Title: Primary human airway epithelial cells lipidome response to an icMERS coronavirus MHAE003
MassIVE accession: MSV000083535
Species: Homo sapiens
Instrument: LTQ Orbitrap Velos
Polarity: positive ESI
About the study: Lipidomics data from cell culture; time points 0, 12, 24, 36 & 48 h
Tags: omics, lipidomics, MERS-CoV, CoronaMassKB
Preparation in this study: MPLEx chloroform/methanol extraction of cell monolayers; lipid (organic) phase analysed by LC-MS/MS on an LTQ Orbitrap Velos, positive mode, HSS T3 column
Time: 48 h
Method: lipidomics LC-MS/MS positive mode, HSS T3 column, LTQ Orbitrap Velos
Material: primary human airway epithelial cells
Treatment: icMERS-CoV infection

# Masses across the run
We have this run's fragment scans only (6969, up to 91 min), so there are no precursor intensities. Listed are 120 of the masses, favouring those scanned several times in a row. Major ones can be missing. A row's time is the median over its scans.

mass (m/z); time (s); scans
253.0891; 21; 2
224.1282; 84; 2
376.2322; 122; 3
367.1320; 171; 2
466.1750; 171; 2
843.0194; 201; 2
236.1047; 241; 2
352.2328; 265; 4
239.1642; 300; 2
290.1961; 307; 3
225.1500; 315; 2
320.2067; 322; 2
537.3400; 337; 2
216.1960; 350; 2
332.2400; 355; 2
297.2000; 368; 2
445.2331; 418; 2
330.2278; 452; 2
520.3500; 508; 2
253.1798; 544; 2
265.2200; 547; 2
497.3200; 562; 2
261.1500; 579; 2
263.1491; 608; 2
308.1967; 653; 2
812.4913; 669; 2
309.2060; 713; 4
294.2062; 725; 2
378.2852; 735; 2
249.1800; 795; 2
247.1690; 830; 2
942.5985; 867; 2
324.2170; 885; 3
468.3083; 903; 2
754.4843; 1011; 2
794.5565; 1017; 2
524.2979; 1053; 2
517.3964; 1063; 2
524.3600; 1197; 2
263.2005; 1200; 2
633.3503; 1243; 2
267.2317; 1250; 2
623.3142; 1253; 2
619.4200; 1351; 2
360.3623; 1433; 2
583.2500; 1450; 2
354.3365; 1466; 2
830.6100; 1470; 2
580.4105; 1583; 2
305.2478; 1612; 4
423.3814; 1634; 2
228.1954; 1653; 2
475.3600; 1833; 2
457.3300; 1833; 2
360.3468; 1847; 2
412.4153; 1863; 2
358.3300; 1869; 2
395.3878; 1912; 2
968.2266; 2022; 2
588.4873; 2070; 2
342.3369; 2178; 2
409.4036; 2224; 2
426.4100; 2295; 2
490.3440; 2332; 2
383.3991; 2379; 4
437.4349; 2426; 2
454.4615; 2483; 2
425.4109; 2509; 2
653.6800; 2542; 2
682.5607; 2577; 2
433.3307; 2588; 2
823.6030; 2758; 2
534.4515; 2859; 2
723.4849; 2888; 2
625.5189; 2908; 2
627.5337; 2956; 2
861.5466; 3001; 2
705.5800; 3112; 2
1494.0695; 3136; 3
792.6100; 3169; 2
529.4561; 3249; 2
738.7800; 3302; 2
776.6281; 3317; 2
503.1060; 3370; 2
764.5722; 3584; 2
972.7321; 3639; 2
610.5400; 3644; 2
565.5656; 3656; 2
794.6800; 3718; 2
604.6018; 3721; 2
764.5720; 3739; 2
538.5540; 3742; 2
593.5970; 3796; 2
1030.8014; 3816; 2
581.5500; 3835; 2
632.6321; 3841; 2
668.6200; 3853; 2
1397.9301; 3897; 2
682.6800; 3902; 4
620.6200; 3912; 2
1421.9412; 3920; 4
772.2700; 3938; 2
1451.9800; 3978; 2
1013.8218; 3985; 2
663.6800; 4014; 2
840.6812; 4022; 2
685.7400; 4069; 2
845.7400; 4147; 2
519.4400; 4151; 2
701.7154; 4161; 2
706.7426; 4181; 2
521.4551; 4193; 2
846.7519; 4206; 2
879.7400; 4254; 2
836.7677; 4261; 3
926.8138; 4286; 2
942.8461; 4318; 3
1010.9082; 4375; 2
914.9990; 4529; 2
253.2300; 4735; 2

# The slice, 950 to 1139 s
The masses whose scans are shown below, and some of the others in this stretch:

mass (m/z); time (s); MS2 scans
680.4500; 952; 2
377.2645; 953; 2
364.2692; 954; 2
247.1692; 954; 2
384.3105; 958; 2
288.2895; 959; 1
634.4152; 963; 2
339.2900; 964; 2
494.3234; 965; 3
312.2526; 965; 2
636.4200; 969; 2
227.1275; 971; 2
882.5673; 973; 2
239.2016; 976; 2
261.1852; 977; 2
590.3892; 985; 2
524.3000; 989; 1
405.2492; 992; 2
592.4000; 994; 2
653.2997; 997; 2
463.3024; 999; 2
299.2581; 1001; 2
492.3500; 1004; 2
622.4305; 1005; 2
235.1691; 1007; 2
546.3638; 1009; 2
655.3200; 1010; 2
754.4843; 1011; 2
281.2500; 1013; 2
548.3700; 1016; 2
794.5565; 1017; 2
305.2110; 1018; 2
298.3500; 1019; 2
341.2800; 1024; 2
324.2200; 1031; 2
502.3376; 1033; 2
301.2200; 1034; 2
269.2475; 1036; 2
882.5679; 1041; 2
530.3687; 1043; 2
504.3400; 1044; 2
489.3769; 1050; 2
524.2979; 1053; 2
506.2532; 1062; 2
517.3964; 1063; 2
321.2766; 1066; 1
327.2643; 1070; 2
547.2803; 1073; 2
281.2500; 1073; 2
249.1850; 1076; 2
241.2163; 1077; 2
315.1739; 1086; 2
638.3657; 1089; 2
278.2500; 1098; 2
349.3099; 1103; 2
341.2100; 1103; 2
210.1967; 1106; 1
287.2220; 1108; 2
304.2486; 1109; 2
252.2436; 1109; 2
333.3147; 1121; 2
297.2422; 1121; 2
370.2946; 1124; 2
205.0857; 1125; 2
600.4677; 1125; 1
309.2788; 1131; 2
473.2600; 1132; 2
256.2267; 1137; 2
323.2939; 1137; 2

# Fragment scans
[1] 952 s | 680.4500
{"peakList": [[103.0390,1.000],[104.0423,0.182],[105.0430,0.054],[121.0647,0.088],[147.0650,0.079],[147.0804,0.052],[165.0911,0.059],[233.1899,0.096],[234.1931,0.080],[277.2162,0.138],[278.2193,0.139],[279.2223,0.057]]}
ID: Tentative composition C34H64NO12+. What was isolated is the M+2 isotope of that ion.

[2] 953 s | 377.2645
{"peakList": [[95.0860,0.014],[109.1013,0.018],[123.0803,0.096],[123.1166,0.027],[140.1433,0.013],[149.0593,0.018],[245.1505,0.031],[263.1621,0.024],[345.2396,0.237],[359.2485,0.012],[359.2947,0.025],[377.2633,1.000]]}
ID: Precursor loses CH4O to 345.2396. By mass alone: 140.1433 C9H18N+, 123.1166 C9H15+, 109.1013 C8H13+, 95.0860 C7H11+. Candidate ion formulas, none certain: C18H37N2O6+, score 0.35.

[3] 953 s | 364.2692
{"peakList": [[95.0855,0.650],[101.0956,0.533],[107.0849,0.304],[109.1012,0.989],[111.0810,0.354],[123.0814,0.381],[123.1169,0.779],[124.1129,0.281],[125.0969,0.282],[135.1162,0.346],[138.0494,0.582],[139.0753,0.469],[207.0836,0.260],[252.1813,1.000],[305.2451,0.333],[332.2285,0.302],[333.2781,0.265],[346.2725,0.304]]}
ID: Candidate ion formulas, none certain: C18H38NO6+, score 0.57. Under C18H38NO6+: fragments: 252.1813 C11H26NO5+, 139.0753 C8H11O2+, 135.1162 C10H15+, 125.0969 C8H13O+, 123.1169 C9H15+, 123.0814 C8H11O+, 111.0810 C7H11O+, 109.1012 C8H13+, 107.0849 C8H11+, 101.0956 C6H13O+, 95.0855 C7H11+.

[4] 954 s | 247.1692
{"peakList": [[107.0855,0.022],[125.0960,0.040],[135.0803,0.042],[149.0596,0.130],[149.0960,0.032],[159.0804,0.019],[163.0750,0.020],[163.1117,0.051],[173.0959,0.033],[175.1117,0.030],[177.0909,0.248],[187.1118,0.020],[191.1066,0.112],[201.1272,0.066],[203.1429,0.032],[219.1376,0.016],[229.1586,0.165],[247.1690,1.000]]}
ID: C16H23O2+; most likely C16H22O2 as [M+H]+. No structure assigned.
Fragment ions: m/z 247.1690 C16H23O2+ (precursor); m/z 229.1586 C16H21O+ (H2O lost); m/z 219.1376 C14H19O2+ (C2H4 lost); m/z 203.1429 C14H19O+ (C2H4O lost); m/z 201.1272 C14H17O+ (C2H6O lost); m/z 191.1066 C12H15O2+ (C4H8 lost); m/z 187.1118 C13H15O+ (C3H8O lost); m/z 177.0909 C11H13O2+ (C5H10 lost); m/z 175.1117 C12H15O+ (C4H8O lost); m/z 173.0959 C12H13O+ (C4H10O lost); m/z 163.1117 C11H15O+ (C5H8O lost); m/z 163.0750 C10H11O2+ (C6H12 lost); m/z 159.0804 C11H11O+ (C5H12O lost); m/z 149.0960 C10H13O+ (C6H10O lost); m/z 149.0596 C9H9O2+ (C7H14 lost); m/z 135.0803 C9H11O+; m/z 125.0960 C8H13O+; m/z 107.0855 C8H11+

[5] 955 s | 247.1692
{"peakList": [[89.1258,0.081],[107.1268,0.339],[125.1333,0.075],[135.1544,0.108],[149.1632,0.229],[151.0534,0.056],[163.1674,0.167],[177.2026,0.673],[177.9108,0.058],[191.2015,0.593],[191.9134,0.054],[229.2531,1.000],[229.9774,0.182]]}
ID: The ion is C16H23O2+. This scan alone may not settle the call. Some main peaks are unassigned, so the spectrum may be mixed.

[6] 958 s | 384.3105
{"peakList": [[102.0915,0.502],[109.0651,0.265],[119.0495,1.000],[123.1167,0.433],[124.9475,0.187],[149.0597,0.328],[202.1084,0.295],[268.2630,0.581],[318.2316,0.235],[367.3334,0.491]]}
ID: Tentative composition C22H42NO4+.
Fragment ions: m/z 268.2630 C17H34NO+; m/z 202.1084 C9H16NO4+; m/z 149.0597 C9H9O2+; m/z 123.1167 C9H15+; m/z 119.0495 C8H7O+; m/z 109.0651 C7H9O+; m/z 102.0915 C5H12NO+

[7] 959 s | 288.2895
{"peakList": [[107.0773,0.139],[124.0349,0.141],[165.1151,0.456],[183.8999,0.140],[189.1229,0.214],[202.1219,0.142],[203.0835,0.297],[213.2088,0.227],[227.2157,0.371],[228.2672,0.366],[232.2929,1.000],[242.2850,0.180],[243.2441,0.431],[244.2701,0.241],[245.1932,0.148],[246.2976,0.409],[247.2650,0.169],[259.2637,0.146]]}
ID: The ion is C17H38NO2+.

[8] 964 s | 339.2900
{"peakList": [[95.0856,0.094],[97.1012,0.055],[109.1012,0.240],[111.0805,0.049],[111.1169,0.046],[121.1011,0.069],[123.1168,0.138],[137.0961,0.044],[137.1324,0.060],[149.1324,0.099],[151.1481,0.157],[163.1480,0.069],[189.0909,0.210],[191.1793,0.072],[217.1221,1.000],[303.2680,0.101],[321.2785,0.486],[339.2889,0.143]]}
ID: The ion is C21H39O3+.

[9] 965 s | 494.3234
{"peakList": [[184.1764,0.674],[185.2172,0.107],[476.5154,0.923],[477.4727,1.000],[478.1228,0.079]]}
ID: Tentative composition C24H49NO7P+. Some main peaks are unassigned, so the spectrum may be mixed.

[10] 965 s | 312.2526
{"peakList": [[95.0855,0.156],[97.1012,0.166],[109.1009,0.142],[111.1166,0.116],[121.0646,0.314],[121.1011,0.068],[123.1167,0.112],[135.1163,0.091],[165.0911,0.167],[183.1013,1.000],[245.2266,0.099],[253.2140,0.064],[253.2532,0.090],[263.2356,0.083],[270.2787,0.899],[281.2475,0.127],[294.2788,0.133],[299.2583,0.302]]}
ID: Tentative composition C18H34NO3+. This scan alone may not settle the call.
Fragment ions: m/z 253.2532 C17H33O+ (CHNO2 lost); m/z 183.1013 C10H15O3+; m/z 165.0911 C10H13O2+; m/z 135.1163 C10H15+; m/z 123.1167 C9H15+; m/z 121.1011 C9H13+; m/z 121.0646 C8H9O+; m/z 111.1166 C8H15+; m/z 109.1009 C8H13+; m/z 97.1012 C7H13+; m/z 95.0855 C7H11+

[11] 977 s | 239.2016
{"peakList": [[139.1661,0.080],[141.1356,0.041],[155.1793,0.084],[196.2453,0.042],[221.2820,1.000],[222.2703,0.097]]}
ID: Tentative composition C15H27O2+. This scan alone may not settle the call. Some main peaks are unassigned, so the spectrum may be mixed.

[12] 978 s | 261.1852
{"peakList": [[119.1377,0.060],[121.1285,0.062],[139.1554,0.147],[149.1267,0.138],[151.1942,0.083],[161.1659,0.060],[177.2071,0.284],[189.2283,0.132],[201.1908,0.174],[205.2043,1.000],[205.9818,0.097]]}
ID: The ion is C17H25O2+. This scan alone may not settle the call. Some main peaks are unassigned, so the spectrum may be mixed.

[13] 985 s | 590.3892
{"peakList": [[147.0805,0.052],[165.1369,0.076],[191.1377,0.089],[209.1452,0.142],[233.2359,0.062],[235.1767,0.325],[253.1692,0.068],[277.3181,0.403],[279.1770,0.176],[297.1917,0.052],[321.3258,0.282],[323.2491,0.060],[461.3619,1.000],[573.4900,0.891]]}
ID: The ion is C30H56NO10+. This scan alone may not settle the call. Some main peaks are unassigned, so the spectrum may be mixed.

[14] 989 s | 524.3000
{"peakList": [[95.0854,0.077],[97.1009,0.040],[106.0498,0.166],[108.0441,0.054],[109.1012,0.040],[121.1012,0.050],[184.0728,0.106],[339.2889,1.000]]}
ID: A weak lead: LPS 18:1, C24H46NO9P, [M+H]+.
Fragment ions: m/z 339.2889 C21H39O3+; m/z 184.0728 C5H15NO4P+; m/z 121.1012 C9H13+; m/z 109.1012 C8H13+; m/z 108.0441 C6H6NO+; m/z 106.0498 C3H8NO3+; m/z 97.1009 C7H13+; m/z 95.0854 C7H11+

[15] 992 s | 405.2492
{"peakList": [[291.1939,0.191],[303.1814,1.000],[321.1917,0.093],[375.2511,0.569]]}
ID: Candidate ion formulas, none certain: C21H33N4O4+, score 0.20.

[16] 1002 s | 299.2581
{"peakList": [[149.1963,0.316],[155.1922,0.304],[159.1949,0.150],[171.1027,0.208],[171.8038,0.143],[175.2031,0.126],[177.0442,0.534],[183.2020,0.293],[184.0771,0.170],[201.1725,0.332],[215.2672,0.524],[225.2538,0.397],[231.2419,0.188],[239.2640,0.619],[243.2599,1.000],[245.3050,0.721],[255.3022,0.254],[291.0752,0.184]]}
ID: Tentative composition C18H35O3+. Another ion of the same compound would help confirm this. Some main peaks are unassigned, so the spectrum may be mixed.

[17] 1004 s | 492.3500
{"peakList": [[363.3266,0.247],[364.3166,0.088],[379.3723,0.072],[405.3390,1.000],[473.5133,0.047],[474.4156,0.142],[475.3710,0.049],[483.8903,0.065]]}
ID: Candidate ion formulas, none certain: C29H50NO3S+, score 0.37.

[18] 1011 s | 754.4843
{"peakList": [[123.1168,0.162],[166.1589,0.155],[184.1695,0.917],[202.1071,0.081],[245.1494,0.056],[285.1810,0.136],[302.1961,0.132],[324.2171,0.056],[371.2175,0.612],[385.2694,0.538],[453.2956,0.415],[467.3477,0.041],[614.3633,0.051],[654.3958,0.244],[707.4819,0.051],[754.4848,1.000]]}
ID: Tentative composition C39H68N3O11+.
Fragment ions: m/z 754.4848 C39H68N3O11+ (precursor); m/z 654.3958 C33H56N3O10+; m/z 614.3633 C30H52N3O10+; m/z 467.3477 C26H47N2O5+; m/z 453.2956 C24H41N2O6+; m/z 385.2694 C20H37N2O5+; m/z 371.2175 C18H31N2O6+; m/z 324.2171 C18H30NO4+; m/z 302.1961 C15H28NO5+; m/z 285.1810 C14H25N2O4+; m/z 245.1494 C11H21N2O4+; m/z 202.1071 C9H16NO4+; m/z 184.1695 C11H22NO+; m/z 166.1589 C11H20N+; m/z 123.1168 C9H15+

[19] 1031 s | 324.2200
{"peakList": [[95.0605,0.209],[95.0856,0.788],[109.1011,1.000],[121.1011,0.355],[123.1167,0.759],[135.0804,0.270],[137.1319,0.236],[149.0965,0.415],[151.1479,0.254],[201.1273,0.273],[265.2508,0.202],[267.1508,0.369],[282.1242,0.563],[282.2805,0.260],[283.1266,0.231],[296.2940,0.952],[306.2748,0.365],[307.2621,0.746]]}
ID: By mass alone: 151.1479 C11H19+, 137.1319 C10H17+, 123.1167 C9H15+, 121.1011 C9H13+, 109.1011 C8H13+, 95.0856 C7H11+, 95.0605 C5H7N2+.

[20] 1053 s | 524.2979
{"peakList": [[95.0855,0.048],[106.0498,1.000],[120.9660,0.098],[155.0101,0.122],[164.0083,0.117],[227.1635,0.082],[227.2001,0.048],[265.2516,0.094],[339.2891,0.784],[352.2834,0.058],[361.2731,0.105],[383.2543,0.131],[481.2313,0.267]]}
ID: C24H47NO9P+; most likely C24H46NO9P as [M+H]+. No structure assigned. Likely class: Glycerophospholipids.
Fragment ions: m/z 383.2543 C18H40O6P+; m/z 361.2731 C23H37O3+; m/z 352.2834 C21H38NO3+; m/z 339.2891 C21H39O3+; m/z 265.2516 C18H33O+; m/z 227.2001 C14H27O2+; m/z 227.1635 C13H23O3+; m/z 155.0101 C3H8O5P+; m/z 106.0498 C3H8NO3+; m/z 95.0855 C7H11+

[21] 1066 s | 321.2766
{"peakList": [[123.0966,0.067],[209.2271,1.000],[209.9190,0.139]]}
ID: Candidate ion formulas, none certain: C21H37O2+, score 0.19.

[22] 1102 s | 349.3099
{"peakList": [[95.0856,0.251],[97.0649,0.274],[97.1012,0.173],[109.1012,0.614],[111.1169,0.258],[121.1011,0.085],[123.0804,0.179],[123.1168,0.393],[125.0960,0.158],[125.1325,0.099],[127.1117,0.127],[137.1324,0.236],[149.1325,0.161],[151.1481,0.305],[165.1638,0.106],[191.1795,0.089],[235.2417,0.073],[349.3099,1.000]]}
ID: The ion is C23H41O2+.
Fragment ions: m/z 349.3099 C23H41O2+ (precursor); m/z 235.2417 C17H31+; m/z 191.1795 C14H23+; m/z 165.1638 C12H21+; m/z 151.1481 C11H19+; m/z 149.1325 C11H17+; m/z 137.1324 C10H17+; m/z 127.1117 C8H15O+; m/z 125.1325 C9H17+; m/z 125.0960 C8H13O+; m/z 123.1168 C9H15+; m/z 123.0804 C8H11O+; m/z 121.1011 C9H13+; m/z 111.1169 C8H15+; m/z 109.1012 C8H13+; m/z 97.1012 C7H13+; m/z 97.0649 C6H9O+; m/z 95.0856 C7H11+

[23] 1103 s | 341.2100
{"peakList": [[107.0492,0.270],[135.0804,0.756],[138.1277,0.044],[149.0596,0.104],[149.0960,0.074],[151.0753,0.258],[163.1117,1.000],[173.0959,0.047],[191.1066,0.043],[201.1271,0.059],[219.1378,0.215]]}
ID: The ion is C22H29O3+.
Fragment ions: m/z 219.1378 C14H19O2+; m/z 201.1271 C14H17O+; m/z 191.1066 C12H15O2+; m/z 173.0959 C12H13O+; m/z 163.1117 C11H15O+; m/z 151.0753 C9H11O2+; m/z 149.0960 C10H13O+; m/z 149.0596 C9H9O2+; m/z 135.0804 C9H11O+; m/z 107.0492 C7H7O+

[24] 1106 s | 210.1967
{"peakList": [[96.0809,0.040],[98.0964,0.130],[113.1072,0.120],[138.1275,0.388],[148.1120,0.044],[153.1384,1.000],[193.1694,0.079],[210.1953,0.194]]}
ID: C12H24N3+; most likely C12H23N3 as [M+H]+. No structure assigned.
Fragment ions: m/z 210.1953 C12H24N3+ (precursor); m/z 193.1694 C12H21N2+ (NH3 lost); m/z 153.1384 C9H17N2+ (C3H7N lost); m/z 138.1275 C9H16N+ (C3H8N2 lost); m/z 113.1072 C6H13N2+ (C6H11N lost); m/z 98.0964 C6H12N+; m/z 96.0809 C6H10N+

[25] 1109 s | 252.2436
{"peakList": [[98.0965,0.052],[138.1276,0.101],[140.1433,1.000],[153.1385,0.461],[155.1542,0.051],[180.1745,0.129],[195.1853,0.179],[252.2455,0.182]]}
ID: C15H30N3+; most likely C15H29N3 as [M+H]+. No structure assigned.
Fragment ions: m/z 252.2455 C15H30N3+ (precursor); m/z 195.1853 C12H23N2+ (C3H7N lost); m/z 180.1745 C12H22N+ (C3H8N2 lost); m/z 155.1542 C9H19N2+ (C6H11N lost); m/z 153.1385 C9H17N2+ (C6H13N lost); m/z 140.1433 C9H18N+; m/z 138.1276 C9H16N+; m/z 98.0965 C6H12N+

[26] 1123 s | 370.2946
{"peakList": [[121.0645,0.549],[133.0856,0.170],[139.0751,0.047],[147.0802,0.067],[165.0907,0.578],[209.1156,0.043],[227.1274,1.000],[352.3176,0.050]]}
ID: C21H40NO4+; most likely C21H36O4 as [M+NH4]+. No structure assigned.
Fragment ions: m/z 227.1274 C12H19O4+; m/z 165.0907 C10H13O2+; m/z 147.0802 C10H11O+; m/z 139.0751 C8H11O2+; m/z 121.0645 C8H9O+
Structure candidates for C21H36O4 [M+NH4]+, most likely first: 0.29 CCCCCCC(C)(C)c1ccc(OCCOCCOCCO)cc1; 0.71 other

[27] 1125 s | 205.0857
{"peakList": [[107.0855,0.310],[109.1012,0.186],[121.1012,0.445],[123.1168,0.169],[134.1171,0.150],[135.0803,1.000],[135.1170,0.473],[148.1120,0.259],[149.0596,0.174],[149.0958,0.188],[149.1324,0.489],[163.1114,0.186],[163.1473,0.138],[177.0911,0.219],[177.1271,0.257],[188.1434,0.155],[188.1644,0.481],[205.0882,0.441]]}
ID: The ion is C12H13O3+.

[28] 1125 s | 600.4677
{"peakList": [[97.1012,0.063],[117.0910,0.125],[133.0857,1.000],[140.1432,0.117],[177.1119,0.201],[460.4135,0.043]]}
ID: Likely Polidocanol, CCCCCCCCCCCCOCCOCCOCCOCCOCCOCCOCCOCCOCCO or a close isomer (C30H62O10, [M+NH4]+).
Fragment ions: m/z 177.1119 C8H17O4+; m/z 133.0857 C6H13O3+; m/z 117.0910 C6H13O2+; m/z 97.1012 C7H13+

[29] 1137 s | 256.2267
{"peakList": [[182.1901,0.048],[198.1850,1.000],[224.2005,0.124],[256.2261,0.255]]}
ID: C15H30NO2+; most likely C15H29NO2 as [M+H]+. No structure assigned.
Fragment ions: m/z 256.2261 C15H30NO2+ (precursor); m/z 224.2005 C14H26NO+ (CH4O lost); m/z 198.1850 C12H24NO+ (C3H6O lost); m/z 182.1901 C12H24N+ (C3H6O2 lost)

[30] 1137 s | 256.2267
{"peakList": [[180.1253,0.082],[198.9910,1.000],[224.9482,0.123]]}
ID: Tentative composition C15H30NO2+. Some main peaks are unassigned, so the spectrum may be mixed.

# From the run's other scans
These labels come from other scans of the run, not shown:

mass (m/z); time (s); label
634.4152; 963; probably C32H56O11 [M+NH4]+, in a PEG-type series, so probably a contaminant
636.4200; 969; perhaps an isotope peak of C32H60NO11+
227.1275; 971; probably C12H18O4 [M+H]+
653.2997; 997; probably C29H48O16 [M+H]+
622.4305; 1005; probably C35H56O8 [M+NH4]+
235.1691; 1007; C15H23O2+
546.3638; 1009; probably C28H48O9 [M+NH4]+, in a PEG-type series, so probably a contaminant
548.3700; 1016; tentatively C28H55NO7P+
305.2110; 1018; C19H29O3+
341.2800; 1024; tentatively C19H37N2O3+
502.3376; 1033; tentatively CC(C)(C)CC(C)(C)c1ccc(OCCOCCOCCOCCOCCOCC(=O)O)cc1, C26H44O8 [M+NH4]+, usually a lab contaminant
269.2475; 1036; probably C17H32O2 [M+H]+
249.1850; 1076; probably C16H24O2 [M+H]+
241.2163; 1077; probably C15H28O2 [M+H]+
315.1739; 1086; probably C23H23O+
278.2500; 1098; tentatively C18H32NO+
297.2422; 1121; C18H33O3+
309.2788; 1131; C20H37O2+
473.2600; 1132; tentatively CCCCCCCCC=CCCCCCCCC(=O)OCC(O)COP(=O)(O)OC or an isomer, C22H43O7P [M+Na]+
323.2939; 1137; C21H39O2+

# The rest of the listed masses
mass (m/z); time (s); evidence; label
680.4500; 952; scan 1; perhaps an isotope peak of C34H64NO12+
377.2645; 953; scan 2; unknown
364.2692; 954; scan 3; unknown
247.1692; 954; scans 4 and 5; probably C16H22O2 [M+H]+
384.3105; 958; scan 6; tentatively C22H42NO4+
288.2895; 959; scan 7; probably C17H38NO2+
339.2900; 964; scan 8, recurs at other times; probably C21H39O3+ (perhaps background, or a peak's tail)
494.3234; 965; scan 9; tentatively C24H49NO7P+ (the spectrum may be mixed)
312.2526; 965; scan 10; tentatively C18H34NO3+
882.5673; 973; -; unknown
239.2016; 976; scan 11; tentatively C15H27O2+ (the spectrum may be mixed)
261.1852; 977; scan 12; probably C17H25O2+ (the spectrum may be mixed)
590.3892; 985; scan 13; probably C30H56NO10+ (the spectrum may be mixed), in a PEG-type series, so probably a contaminant
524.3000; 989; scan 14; tentatively LPS 18:1, C24H46NO9P [M+H]+
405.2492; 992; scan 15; unknown
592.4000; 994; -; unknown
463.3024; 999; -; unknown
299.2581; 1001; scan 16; tentatively C18H35O3+ (the spectrum may be mixed)
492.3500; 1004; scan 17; unknown
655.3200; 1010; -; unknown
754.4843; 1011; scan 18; tentatively C39H68N3O11+
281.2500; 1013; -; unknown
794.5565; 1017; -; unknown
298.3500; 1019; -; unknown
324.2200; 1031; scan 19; unknown
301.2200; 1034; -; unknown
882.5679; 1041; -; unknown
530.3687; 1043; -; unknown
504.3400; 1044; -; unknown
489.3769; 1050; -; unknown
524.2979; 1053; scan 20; probably C24H46NO9P [M+H]+
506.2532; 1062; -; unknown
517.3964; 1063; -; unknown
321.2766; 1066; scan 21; unknown
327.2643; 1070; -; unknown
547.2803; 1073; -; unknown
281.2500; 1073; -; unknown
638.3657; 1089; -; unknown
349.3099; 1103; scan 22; C23H41O2+
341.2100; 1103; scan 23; C22H29O3+
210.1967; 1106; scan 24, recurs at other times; probably C12H23N3 [M+H]+ (perhaps background, or a peak's tail)
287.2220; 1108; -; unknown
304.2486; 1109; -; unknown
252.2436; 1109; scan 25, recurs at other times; probably C15H29N3 [M+H]+ (perhaps background, or a peak's tail)
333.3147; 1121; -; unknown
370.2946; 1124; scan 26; probably C21H36O4 [M+NH4]+
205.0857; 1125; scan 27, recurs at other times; probably C12H13O3+ (perhaps background, or a peak's tail)
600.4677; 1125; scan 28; likely Polidocanol or an isomer, C30H62O10 [M+NH4]+, usually a lab contaminant
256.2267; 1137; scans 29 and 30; probably C15H29NO2 [M+H]+